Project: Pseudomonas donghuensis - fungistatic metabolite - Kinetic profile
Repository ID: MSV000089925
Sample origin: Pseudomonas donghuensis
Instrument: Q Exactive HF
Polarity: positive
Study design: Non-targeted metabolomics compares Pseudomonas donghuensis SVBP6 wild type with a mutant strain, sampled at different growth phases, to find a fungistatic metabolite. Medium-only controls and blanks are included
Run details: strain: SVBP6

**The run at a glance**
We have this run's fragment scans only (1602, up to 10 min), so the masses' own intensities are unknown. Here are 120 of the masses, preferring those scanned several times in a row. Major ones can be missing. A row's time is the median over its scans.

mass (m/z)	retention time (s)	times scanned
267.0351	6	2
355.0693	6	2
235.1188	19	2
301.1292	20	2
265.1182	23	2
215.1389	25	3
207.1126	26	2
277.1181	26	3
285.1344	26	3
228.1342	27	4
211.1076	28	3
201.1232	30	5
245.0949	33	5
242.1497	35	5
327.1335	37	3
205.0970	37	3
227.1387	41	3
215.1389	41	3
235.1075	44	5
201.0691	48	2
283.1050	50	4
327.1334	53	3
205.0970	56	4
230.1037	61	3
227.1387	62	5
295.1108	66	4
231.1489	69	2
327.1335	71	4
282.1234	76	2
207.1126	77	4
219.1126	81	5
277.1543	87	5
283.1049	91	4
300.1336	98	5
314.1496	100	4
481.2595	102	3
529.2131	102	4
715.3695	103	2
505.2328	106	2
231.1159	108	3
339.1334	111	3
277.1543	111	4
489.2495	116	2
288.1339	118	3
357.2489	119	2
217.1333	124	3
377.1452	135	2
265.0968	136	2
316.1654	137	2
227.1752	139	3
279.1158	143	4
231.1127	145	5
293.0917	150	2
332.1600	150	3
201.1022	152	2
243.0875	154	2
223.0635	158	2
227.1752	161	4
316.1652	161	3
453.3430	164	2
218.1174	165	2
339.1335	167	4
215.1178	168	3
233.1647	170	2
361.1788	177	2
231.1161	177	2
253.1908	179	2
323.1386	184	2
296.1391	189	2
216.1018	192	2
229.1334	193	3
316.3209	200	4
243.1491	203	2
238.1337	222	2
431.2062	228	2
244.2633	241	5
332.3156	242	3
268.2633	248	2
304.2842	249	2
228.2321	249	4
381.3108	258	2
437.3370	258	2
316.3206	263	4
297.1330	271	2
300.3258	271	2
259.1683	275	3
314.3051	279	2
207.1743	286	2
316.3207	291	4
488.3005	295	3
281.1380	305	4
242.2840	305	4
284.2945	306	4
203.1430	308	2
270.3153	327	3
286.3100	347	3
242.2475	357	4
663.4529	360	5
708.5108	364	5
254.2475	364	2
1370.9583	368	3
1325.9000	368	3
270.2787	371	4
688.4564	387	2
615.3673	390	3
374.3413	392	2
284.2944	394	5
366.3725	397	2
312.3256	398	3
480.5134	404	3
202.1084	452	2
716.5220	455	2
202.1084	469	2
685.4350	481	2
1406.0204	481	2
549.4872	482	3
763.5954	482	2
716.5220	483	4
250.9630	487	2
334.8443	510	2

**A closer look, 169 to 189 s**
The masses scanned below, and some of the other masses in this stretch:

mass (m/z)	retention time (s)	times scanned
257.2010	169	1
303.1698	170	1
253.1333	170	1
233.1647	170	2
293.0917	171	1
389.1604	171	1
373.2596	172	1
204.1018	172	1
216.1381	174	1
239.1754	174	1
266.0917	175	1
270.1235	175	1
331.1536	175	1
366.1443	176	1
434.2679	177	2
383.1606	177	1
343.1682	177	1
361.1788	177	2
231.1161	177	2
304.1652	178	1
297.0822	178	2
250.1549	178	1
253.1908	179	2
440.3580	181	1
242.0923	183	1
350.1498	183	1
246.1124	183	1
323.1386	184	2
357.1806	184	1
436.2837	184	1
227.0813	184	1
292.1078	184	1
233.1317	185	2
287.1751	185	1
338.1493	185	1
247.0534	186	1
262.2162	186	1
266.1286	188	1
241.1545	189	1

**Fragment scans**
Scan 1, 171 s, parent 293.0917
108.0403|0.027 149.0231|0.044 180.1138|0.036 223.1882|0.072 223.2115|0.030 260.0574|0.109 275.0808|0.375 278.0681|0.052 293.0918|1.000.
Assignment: C17H13N2O3+; most likely C17H12N2O3 as [M+H]+. No structure assigned. Estimated probability 0.74.
Chance of each structure for C17H12N2O3 [M+H]+:
  3-hydroxy-4-phenyldiazenylnaphthalene-2-carboxylic acid, O=C(O)c1cc2ccccc2c(N=Nc2ccccc2)c1O, p=0.42
  none of these, p=0.58
Peaks:
  149.0231 C8H5O3+
  275.0808 C17H11N2O2+
  278.0681 C16H10N2O3+•
  293.0918 precursor

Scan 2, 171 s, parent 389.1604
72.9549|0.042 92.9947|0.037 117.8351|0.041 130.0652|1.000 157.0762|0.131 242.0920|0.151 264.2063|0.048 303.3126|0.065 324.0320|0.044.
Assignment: C22H21N4O3+; most likely C22H20N4O3 as [M+H]+. No structure assigned. Estimated probability 0.72.
Peaks:
  130.0652 C9H8N+
  157.0762 C10H9N2+
  242.0920 C13H12N3O2+

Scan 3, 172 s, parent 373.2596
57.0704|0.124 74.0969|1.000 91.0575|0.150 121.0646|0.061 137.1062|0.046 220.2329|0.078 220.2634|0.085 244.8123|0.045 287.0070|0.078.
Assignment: Candidate ion formulas, none certain: C21H33N4O2+, score 0.11. By mass alone: 121.0646 C8H9O+, 74.0969 C4H12N+.

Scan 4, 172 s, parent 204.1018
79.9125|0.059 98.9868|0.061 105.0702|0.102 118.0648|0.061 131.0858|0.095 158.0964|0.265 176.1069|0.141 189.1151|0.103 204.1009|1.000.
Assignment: C12H14NO2+; most likely C12H13NO2 as [M+H]+. No structure assigned. Estimated probability 0.84.
Peaks:
  105.0702 C8H9+
  118.0648 C8H8N+
  131.0858 C10H11+
  158.0964 C11H12N+
  176.1069 C11H14NO+
  204.1009 precursor

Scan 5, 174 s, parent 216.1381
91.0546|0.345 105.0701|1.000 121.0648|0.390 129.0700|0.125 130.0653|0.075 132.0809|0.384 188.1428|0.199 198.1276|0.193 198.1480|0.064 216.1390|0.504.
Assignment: Ion formula C14H18NO+; adduct and structure open. Estimated probability 0.98.
Peaks:
  91.0546 C7H7+
  105.0701 C8H9+
  121.0648 C8H9O+
  129.0700 C10H9+
  130.0653 C9H8N+
  132.0809 C9H10N+
  188.1428 C13H18N+
  198.1276 C14H16N+
  216.1390 precursor

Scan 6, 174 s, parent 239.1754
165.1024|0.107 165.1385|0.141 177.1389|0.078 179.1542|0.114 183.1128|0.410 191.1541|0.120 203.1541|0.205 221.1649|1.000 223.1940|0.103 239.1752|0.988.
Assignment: C13H23N2O2+; most likely C13H22N2O2 as [M+H]+. No structure assigned. Estimated probability 0.72.
Peaks:
  165.1024 C9H13N2O+
  165.1385 C10H17N2+
  177.1389 C11H17N2+
  179.1542 C11H19N2+
  183.1128 C9H15N2O2+
  191.1541 C12H19N2+
  203.1541 C13H19N2+
  221.1649 C13H21N2O+
  239.1752 precursor

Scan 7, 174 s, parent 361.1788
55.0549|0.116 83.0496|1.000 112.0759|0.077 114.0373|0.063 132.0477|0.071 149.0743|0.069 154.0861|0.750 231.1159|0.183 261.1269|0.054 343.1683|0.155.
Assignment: C16H29N2O5S+; most likely C16H28N2O5S as [M+H]+. No structure assigned. Estimated probability 0.92. Likely class: Fatty Acyls.
Peaks:
  55.0549 C4H7+
  83.0496 C5H7O+
  112.0759 C6H10NO+
  114.0373 C5H8NS+
  132.0477 C5H10NOS+
  149.0743 C5H13N2OS+
  154.0861 C8H12NO2+
  231.1159 C10H19N2O2S+
  261.1269 C11H21N2O3S+
  343.1683 C16H27N2O4S+

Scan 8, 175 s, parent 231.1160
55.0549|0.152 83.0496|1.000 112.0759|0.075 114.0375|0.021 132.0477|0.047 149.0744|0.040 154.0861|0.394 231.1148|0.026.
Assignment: C10H19N2O2S+; most likely C10H18N2O2S as [M+H]+. No structure assigned. Estimated probability 0.89. Likely class: Carboxylic acids and derivatives.
Peaks:
  55.0549 C4H7+
  83.0496 C5H7O+
  112.0759 C6H10NO+
  132.0477 C5H10NOS+
  154.0861 C8H12NO2+
  231.1148 precursor

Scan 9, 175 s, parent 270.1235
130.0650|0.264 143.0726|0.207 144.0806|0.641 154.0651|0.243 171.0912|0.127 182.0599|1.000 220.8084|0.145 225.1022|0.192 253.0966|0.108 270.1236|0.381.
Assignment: Ion formula C15H16N3O2+; adduct and structure open. Estimated probability 0.99.
Peaks:
  130.0650 C9H8N+
  143.0726 C10H9N+•
  144.0806 C10H10N+
  154.0651 C11H8N+
  171.0912 C11H11N2+
  182.0599 C12H8NO+
  225.1022 C14H13N2O+
  253.0966 C15H13N2O2+
  270.1236 precursor

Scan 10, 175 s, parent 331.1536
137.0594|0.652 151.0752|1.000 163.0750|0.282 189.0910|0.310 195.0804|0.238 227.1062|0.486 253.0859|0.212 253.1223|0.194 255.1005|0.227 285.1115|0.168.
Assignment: Ion formula C19H23O5+; adduct and structure open. Estimated probability 1.00.
Peaks:
  137.0594 C8H9O2+
  151.0752 C9H11O2+
  163.0750 C10H11O2+
  189.0910 C12H13O2+
  195.0804 C14H11O+
  227.1062 C15H15O2+
  253.0859 C16H13O3+
  253.1223 C17H17O2+
  285.1115 C17H17O4+

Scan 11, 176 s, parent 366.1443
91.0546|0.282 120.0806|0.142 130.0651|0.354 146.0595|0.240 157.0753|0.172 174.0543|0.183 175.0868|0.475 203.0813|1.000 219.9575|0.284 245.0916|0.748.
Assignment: Tentative composition C20H20N3O4+. Estimated probability 0.61.
Chance of each structure for C20H19N3O4 [M+H]+:
  Raistrickindole A, O=C1C(Cc2ccccc2)N=C(O)C2CC3(O)c4ccccc4NC3ON12, p=0.20
  none of these, p=0.80
Peaks:
  91.0546 C7H7+
  120.0806 C8H10N+
  130.0651 C9H8N+
  146.0595 C9H8NO+
  157.0753 C10H9N2+
  174.0543 C10H8NO2+
  175.0868 C10H11N2O+
  203.0813 C11H11N2O2+
  245.0916 C13H13N2O3+

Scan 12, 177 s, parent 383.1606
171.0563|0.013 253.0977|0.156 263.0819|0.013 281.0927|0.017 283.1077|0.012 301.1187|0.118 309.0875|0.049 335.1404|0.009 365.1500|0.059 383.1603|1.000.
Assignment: Appears at about the same time as scan 7, and together they fit one molecule, C16H28N2O5S, as [M+H]+ there and [M+Na]+ here. So this ion is probably C16H28N2NaO5S+.
Chance of each structure for C16H28N2O5S [M+Na]+:
  CC(C)=CC(=O)SCCNC(=O)CCNC(=O)C(O)C(C)(C)CO, p=0.21
  none of these, p=0.79
Peaks:
  253.0977 C10H18N2NaO2S+
  263.0819 C11H16N2NaO2S+
  281.0927 C11H18N2NaO3S+
  301.1187 C11H22N2NaO4S+
  309.0875 C12H18N2NaO4S+
  335.1404 C15H24N2NaO3S+
  365.1500 C16H26N2NaO4S+
  383.1603 precursor

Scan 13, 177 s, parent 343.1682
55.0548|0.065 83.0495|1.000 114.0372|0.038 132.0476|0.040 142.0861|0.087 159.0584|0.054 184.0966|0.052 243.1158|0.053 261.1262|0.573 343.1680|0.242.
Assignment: Appears at about the same time as scan 7, and together they fit one molecule, C16H28N2O5S, as [M+H]+ there and [M+H-H2O]+ here. The ion is then C16H27N2O4S+.
Peaks:
  55.0548 C4H7+
  83.0495 C5H7O+
  142.0861 C7H12NO2+
  159.0584 C6H11N2OS+
  184.0966 C9H14NO3+
  243.1158 C11H19N2O2S+
  261.1262 C11H21N2O3S+
  343.1680 precursor

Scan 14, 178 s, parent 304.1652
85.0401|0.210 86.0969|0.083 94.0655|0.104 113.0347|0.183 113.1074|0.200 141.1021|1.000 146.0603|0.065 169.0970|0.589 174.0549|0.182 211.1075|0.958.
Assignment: C16H22N3O3+; most likely C16H21N3O3 as [M+H]+. No structure assigned. Estimated probability 0.98. Likely class: Carboxylic acids and derivatives.
Chance of each structure for C16H21N3O3 [M+H]+:
  CC(C)CC1NC(=O)C(CC(=O)Nc2ccccc2)NC1=O (in silico), p=0.16
  none of these, p=0.84
Peaks:
  85.0401 C3H5N2O+
  86.0969 C5H12N+
  94.0655 C6H8N+
  113.0347 C4H5N2O2+
  113.1074 C6H13N2+
  141.1021 C7H13N2O+
  146.0603 C9H8NO+
  169.0970 C8H13N2O2+
  174.0549 C10H8NO2+
  211.1075 C10H15N2O3+

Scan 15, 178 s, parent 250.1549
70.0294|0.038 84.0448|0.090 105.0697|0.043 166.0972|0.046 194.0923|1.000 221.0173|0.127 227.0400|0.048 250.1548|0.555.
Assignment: Tentative composition C13H20N3O2+. Estimated probability 0.53.
Peaks:
  84.0448 C4H6NO+
  105.0697 C8H9+
  166.0972 C8H12N3O+
  194.0923 C9H12N3O2+
  250.1548 precursor

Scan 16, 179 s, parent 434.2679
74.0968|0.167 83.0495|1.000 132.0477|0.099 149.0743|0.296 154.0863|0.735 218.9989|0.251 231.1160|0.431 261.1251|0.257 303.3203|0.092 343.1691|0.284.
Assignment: Candidate ion formulas, none certain: C20H40N3O5S+, score 0.13. By mass alone: 154.0863 C8H12NO2+, 83.0495 C5H7O+, 74.0968 C4H12N+.

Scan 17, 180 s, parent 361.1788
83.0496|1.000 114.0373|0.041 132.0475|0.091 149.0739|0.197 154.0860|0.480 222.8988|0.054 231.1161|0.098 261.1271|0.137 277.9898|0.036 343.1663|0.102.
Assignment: C16H29N2O5S+; most likely C16H28N2O5S as [M+H]+. No structure assigned. Estimated probability 0.91. Likely class: Fatty Acyls.
Peaks:
  83.0496 C5H7O+
  114.0373 C5H8NS+
  132.0475 C5H10NOS+
  149.0739 C5H13N2OS+
  154.0860 C8H12NO2+
  231.1161 C10H19N2O2S+
  261.1271 C11H21N2O3S+

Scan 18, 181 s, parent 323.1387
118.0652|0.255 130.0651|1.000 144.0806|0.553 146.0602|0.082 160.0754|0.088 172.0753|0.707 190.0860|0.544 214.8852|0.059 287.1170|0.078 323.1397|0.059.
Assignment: C19H19N2O3+; most likely C19H18N2O3 as [M+H]+. No structure assigned. Estimated probability 0.96. Likely class: Indoles and derivatives.
Peaks:
  118.0652 C8H8N+
  130.0651 C9H8N+
  144.0806 C10H10N+
  146.0602 C9H8NO+
  160.0754 C10H10NO+
  172.0753 C11H10NO+
  190.0860 C11H12NO2+
  323.1397 precursor

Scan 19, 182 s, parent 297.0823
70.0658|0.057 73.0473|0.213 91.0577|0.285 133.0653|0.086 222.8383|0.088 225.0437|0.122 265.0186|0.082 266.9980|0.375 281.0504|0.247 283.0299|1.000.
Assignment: Likely iron adduct ion: FeC10H25O4S+. Estimated probability 0.68.

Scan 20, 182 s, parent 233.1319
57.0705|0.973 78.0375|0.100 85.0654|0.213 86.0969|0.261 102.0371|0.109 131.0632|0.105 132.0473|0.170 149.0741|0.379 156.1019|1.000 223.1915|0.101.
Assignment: C10H21N2O2S+; most likely C10H20N2O2S as [M+H]+. No structure assigned. Estimated probability 0.99. Likely class: Carboxylic acids and derivatives.
Chance of each structure for C10H20N2O2S [M+H]+:
  CCC(C)C(=O)NCCC(=O)NCCS (in silico), p=0.15
  none of these, p=0.85
Peaks:
  57.0705 C4H9+
  78.0375 C2H8NS+
  85.0654 C5H9O+
  86.0969 C5H12N+
  102.0371 C4H8NS+
  131.0632 C5H11N2S+
  132.0473 C5H10NOS+
  149.0741 C5H13N2OS+
  156.1019 C8H14NO2+

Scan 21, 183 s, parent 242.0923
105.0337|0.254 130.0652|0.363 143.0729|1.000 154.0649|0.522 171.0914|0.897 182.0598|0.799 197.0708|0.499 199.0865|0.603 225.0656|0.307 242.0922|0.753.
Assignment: C13H12N3O2+; most likely C13H11N3O2 as [M+H]+. No structure assigned. Estimated probability 0.75.
Chance of each structure for C13H11N3O2 [M+H]+:
  O=C1NC(=O)N2Cc3[nH]c4ccccc4c3CC12, p=0.47
  none of these, p=0.53
Peaks:
  105.0337 C7H5O+
  130.0652 C9H8N+
  143.0729 C10H9N+•
  154.0649 C11H8N+
  171.0914 C11H11N2+
  182.0598 C12H8NO+
  197.0708 C12H9N2O+
  199.0865 C12H11N2O+
  225.0656 C13H9N2O2+
  242.0922 precursor

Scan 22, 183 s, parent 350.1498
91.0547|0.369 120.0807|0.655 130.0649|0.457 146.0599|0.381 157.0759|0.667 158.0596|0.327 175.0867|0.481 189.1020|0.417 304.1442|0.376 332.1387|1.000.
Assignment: [M+H]+ of C20H19N3O3; a weak lead is O=C1NC(Cc2ccccc2)C(=O)N2C1CC1(O)c3ccccc3NC21 or something close to it. Estimated probability 0.52.
Chance of each structure for C20H19N3O3 [M+H]+:
  O=C1NC(Cc2ccccc2)C(=O)N2C1CC1(O)c3ccccc3NC21, p=0.31
  O=C1NC(Cc2cn(O)c3ccccc23)C(=O)NC1Cc1ccccc1, p=0.06
  none of these, p=0.63
Peaks:
  91.0547 C7H7+
  120.0807 C8H10N+
  130.0649 C9H8N+
  146.0599 C9H8NO+
  157.0759 C10H9N2+
  158.0596 C10H8NO+
  175.0867 C10H11N2O+
  189.1020 C11H13N2O+
  304.1442 C19H18N3O+
  332.1387 C20H18N3O2+

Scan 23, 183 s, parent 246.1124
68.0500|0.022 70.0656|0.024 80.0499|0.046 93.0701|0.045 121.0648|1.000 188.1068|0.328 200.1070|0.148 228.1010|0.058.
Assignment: Ion formula C14H16NO3+; adduct and structure open. Estimated probability 1.00.
Peaks:
  80.0499 C5H6N+
  93.0701 C7H9+
  121.0648 C8H9O+
  188.1068 C12H14NO+
  200.1070 C13H14NO+

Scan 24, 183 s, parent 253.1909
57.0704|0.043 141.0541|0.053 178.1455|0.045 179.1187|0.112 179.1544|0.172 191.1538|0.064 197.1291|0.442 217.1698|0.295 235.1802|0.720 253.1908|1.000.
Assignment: C14H25N2O2+; most likely C14H24N2O2 as [M+H]+. No structure assigned. Estimated probability 0.93.
Peaks:
  57.0704 C4H9+
  179.1187 C10H15N2O+
  179.1544 C11H19N2+
  191.1538 C12H19N2+
  197.1291 C10H17N2O2+
  217.1698 C14H21N2+
  235.1802 C14H23N2O+
  253.1908 precursor

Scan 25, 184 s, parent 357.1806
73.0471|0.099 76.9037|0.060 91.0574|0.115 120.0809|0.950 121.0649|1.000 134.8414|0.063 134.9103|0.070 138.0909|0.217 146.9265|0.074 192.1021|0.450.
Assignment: C20H25N2O4+; most likely C20H24N2O4 as [M+H]+. No structure assigned. Estimated probability 0.91.
Peaks:
  120.0809 C8H10N+
  121.0649 C8H9O+
  138.0909 C8H12NO+
  192.1021 C11H14NO2+

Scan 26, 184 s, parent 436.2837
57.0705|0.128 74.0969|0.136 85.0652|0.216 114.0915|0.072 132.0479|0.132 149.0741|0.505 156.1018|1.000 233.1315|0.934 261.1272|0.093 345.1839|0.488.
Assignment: By mass alone: 156.1018 C8H14NO2+, 114.0915 C6H12NO+, 85.0652 C5H9O+, 74.0969 C4H12N+.

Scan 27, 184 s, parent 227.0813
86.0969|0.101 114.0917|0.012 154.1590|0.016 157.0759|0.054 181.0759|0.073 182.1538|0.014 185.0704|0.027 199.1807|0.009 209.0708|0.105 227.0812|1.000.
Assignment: Tentative composition C13H11N2O2+. Estimated probability 0.57.
Chance of each structure for C13H10N2O2 [M+H]+:
  Sphecoline G, CC(=O)c1nc(O)cc2c1[nH]c1ccccc12, p=0.06
  9-aminoacridine-2,4-diol, Nc1c2ccccc2nc2c(O)cc(O)cc12, p=0.04
  none of these, p=0.90
Peaks:
  157.0759 C10H9N2+
  181.0759 C12H9N2+
  185.0704 C11H9N2O+
  209.0708 C13H9N2O+
  227.0812 precursor

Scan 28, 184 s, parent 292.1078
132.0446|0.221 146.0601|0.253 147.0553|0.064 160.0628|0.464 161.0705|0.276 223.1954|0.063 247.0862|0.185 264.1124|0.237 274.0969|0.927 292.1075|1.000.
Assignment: C17H14N3O2+; most likely C17H13N3O2 as [M+H]+. No structure assigned. Estimated probability 0.98. Likely class: Diazanaphthalenes.
Chance of each structure for C17H13N3O2 [M+H]+:
  O=C1Nc2ccccc2C1Cc1nc2ccccc2c(=O)[nH]1 (in silico), p=0.16
  O=c1c2ccccc2nc2n1C1Nc3ccccc3C1(O)C2, p=0.05
  none of these, p=0.79
Peaks:
  132.0446 C8H6NO+
  146.0601 C9H8NO+
  147.0553 C8H7N2O+
  160.0628 C9H8N2O+•
  161.0705 C9H9N2O+
  247.0862 C16H11N2O+
  264.1124 C16H14N3O+
  274.0969 C17H12N3O+
  292.1075 precursor

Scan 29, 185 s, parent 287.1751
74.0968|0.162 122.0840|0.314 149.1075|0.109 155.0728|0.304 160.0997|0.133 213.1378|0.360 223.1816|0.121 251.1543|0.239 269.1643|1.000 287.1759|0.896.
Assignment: Ion formula C17H23N2O2+; adduct and structure open. Estimated probability 0.97.
Peaks:
  74.0968 C4H12N+
  122.0840 C7H10N2+•
  149.1075 C9H13N2+
  155.0728 C11H9N+•
  160.0997 C10H12N2+•
  213.1378 C14H17N2+
  251.1543 C17H19N2+
  269.1643 C17H21N2O+
  287.1759 precursor

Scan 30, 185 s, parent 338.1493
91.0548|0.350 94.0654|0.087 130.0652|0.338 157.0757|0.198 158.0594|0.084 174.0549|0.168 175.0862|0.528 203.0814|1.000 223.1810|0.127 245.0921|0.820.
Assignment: C19H20N3O3+; most likely C19H19N3O3 as [M+H]+. No structure assigned. Estimated probability 0.93.
Peaks:
  91.0548 C7H7+
  94.0654 C6H8N+
  130.0652 C9H8N+
  157.0757 C10H9N2+
  158.0594 C10H8NO+
  174.0549 C10H8NO2+
  175.0862 C10H11N2O+
  203.0814 C11H11N2O2+
  245.0921 C13H13N2O3+

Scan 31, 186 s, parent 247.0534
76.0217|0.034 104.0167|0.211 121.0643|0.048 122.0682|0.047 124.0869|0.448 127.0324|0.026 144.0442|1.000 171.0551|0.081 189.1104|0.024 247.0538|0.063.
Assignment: Tentative composition C12H11N2O2S+. This spectrum alone may not be enough to confirm it. Estimated probability 0.54.
Peaks:
  104.0167 C3H6NOS+
  121.0643 C8H9O+
  144.0442 C9H6NO+
  171.0551 C10H7N2O+
  247.0538 precursor

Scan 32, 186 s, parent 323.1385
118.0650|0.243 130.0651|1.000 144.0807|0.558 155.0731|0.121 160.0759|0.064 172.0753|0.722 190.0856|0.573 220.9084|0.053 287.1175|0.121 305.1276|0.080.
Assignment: C19H19N2O3+; most likely C19H18N2O3 as [M+H]+. No structure assigned. Estimated probability 0.97. Likely class: Indoles and derivatives.
Peaks:
  118.0650 C8H8N+
  130.0651 C9H8N+
  144.0807 C10H10N+
  155.0731 C11H9N+•
  160.0759 C10H10NO+
  172.0753 C11H10NO+
  190.0856 C11H12NO2+
  287.1175 C19H15N2O+

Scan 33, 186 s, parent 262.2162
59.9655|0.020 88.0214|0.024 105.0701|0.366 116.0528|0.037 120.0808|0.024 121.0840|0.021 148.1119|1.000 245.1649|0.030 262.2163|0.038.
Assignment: Ion formula C17H28NO+; adduct and structure open. Estimated probability 1.00.
Peaks:
  105.0701 C8H9+
  148.1119 C10H14N+
  262.2163 precursor

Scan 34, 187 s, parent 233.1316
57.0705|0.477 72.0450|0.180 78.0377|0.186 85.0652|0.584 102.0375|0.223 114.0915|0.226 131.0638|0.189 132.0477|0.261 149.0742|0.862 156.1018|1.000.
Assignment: Ion formula C10H21N2O2S+; adduct and structure open. Estimated probability 1.00. Likely class: Carboxylic acids and derivatives.
Peaks:
  57.0705 C4H9+
  72.0450 C3H6NO+
  78.0377 C2H8NS+
  85.0652 C5H9O+
  102.0375 C4H8NS+
  114.0915 C6H12NO+
  131.0638 C5H11N2S+
  132.0477 C5H10NOS+
  149.0742 C5H13N2OS+
  156.1018 C8H14NO2+

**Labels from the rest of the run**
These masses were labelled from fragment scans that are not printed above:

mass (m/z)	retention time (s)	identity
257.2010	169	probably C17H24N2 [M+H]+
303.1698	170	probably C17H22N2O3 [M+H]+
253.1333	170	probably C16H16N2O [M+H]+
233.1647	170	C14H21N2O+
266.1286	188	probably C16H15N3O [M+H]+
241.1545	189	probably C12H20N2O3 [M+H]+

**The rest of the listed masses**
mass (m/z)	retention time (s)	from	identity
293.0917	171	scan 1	probably C17H12N2O3 [M+H]+
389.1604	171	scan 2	probably C22H20N4O3 [M+H]+
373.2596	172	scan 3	unlabelled
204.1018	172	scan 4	probably C12H13NO2 [M+H]+
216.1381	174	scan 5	C14H18NO+
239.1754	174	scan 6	probably C13H22N2O2 [M+H]+
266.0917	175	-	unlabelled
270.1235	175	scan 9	C15H16N3O2+
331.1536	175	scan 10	C19H23O5+
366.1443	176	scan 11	tentatively C20H20N3O4+
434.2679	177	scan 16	unlabelled
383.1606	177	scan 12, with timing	probably [M+Na]+ of the molecule that gives 361.1788 (C16H28N2O5S)
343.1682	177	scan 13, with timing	probably [M+H-H2O]+ of the molecule that gives 361.1788 (C16H28N2O5S)
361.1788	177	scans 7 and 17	probably C16H28N2O5S [M+H]+
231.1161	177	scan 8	probably C10H18N2O2S [M+H]+
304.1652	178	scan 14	probably C16H21N3O3 [M+H]+
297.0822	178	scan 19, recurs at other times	probably an iron adduct ion (perhaps background, or a peak's tail)
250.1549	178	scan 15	tentatively C13H20N3O2+
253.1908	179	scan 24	probably C14H24N2O2 [M+H]+
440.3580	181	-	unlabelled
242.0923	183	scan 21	probably C13H11N3O2 [M+H]+
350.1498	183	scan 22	tentatively O=C1NC(Cc2ccccc2)C(=O)N2C1CC1(O)c3ccccc3NC21 or an isomer, C20H19N3O3 [M+H]+
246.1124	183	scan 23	C14H16NO3+
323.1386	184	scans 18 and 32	probably C19H18N2O3 [M+H]+
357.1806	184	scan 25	probably C20H24N2O4 [M+H]+
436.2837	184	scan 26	unlabelled
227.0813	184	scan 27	tentatively C13H11N2O2+
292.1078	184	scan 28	probably C17H13N3O2 [M+H]+
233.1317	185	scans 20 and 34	probably C10H20N2O2S [M+H]+
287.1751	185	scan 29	C17H23N2O2+
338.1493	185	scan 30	probably C19H19N3O3 [M+H]+
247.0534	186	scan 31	tentatively C12H11N2O2S+
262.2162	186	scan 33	C17H28NO+

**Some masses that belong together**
- At 177 s, 3 masses probably come from one molecule, C16H28N2O5S: 361.1788 [M+H]+, 383.1606 [M+Na]+ and 343.1682 [M+H-H2O]+.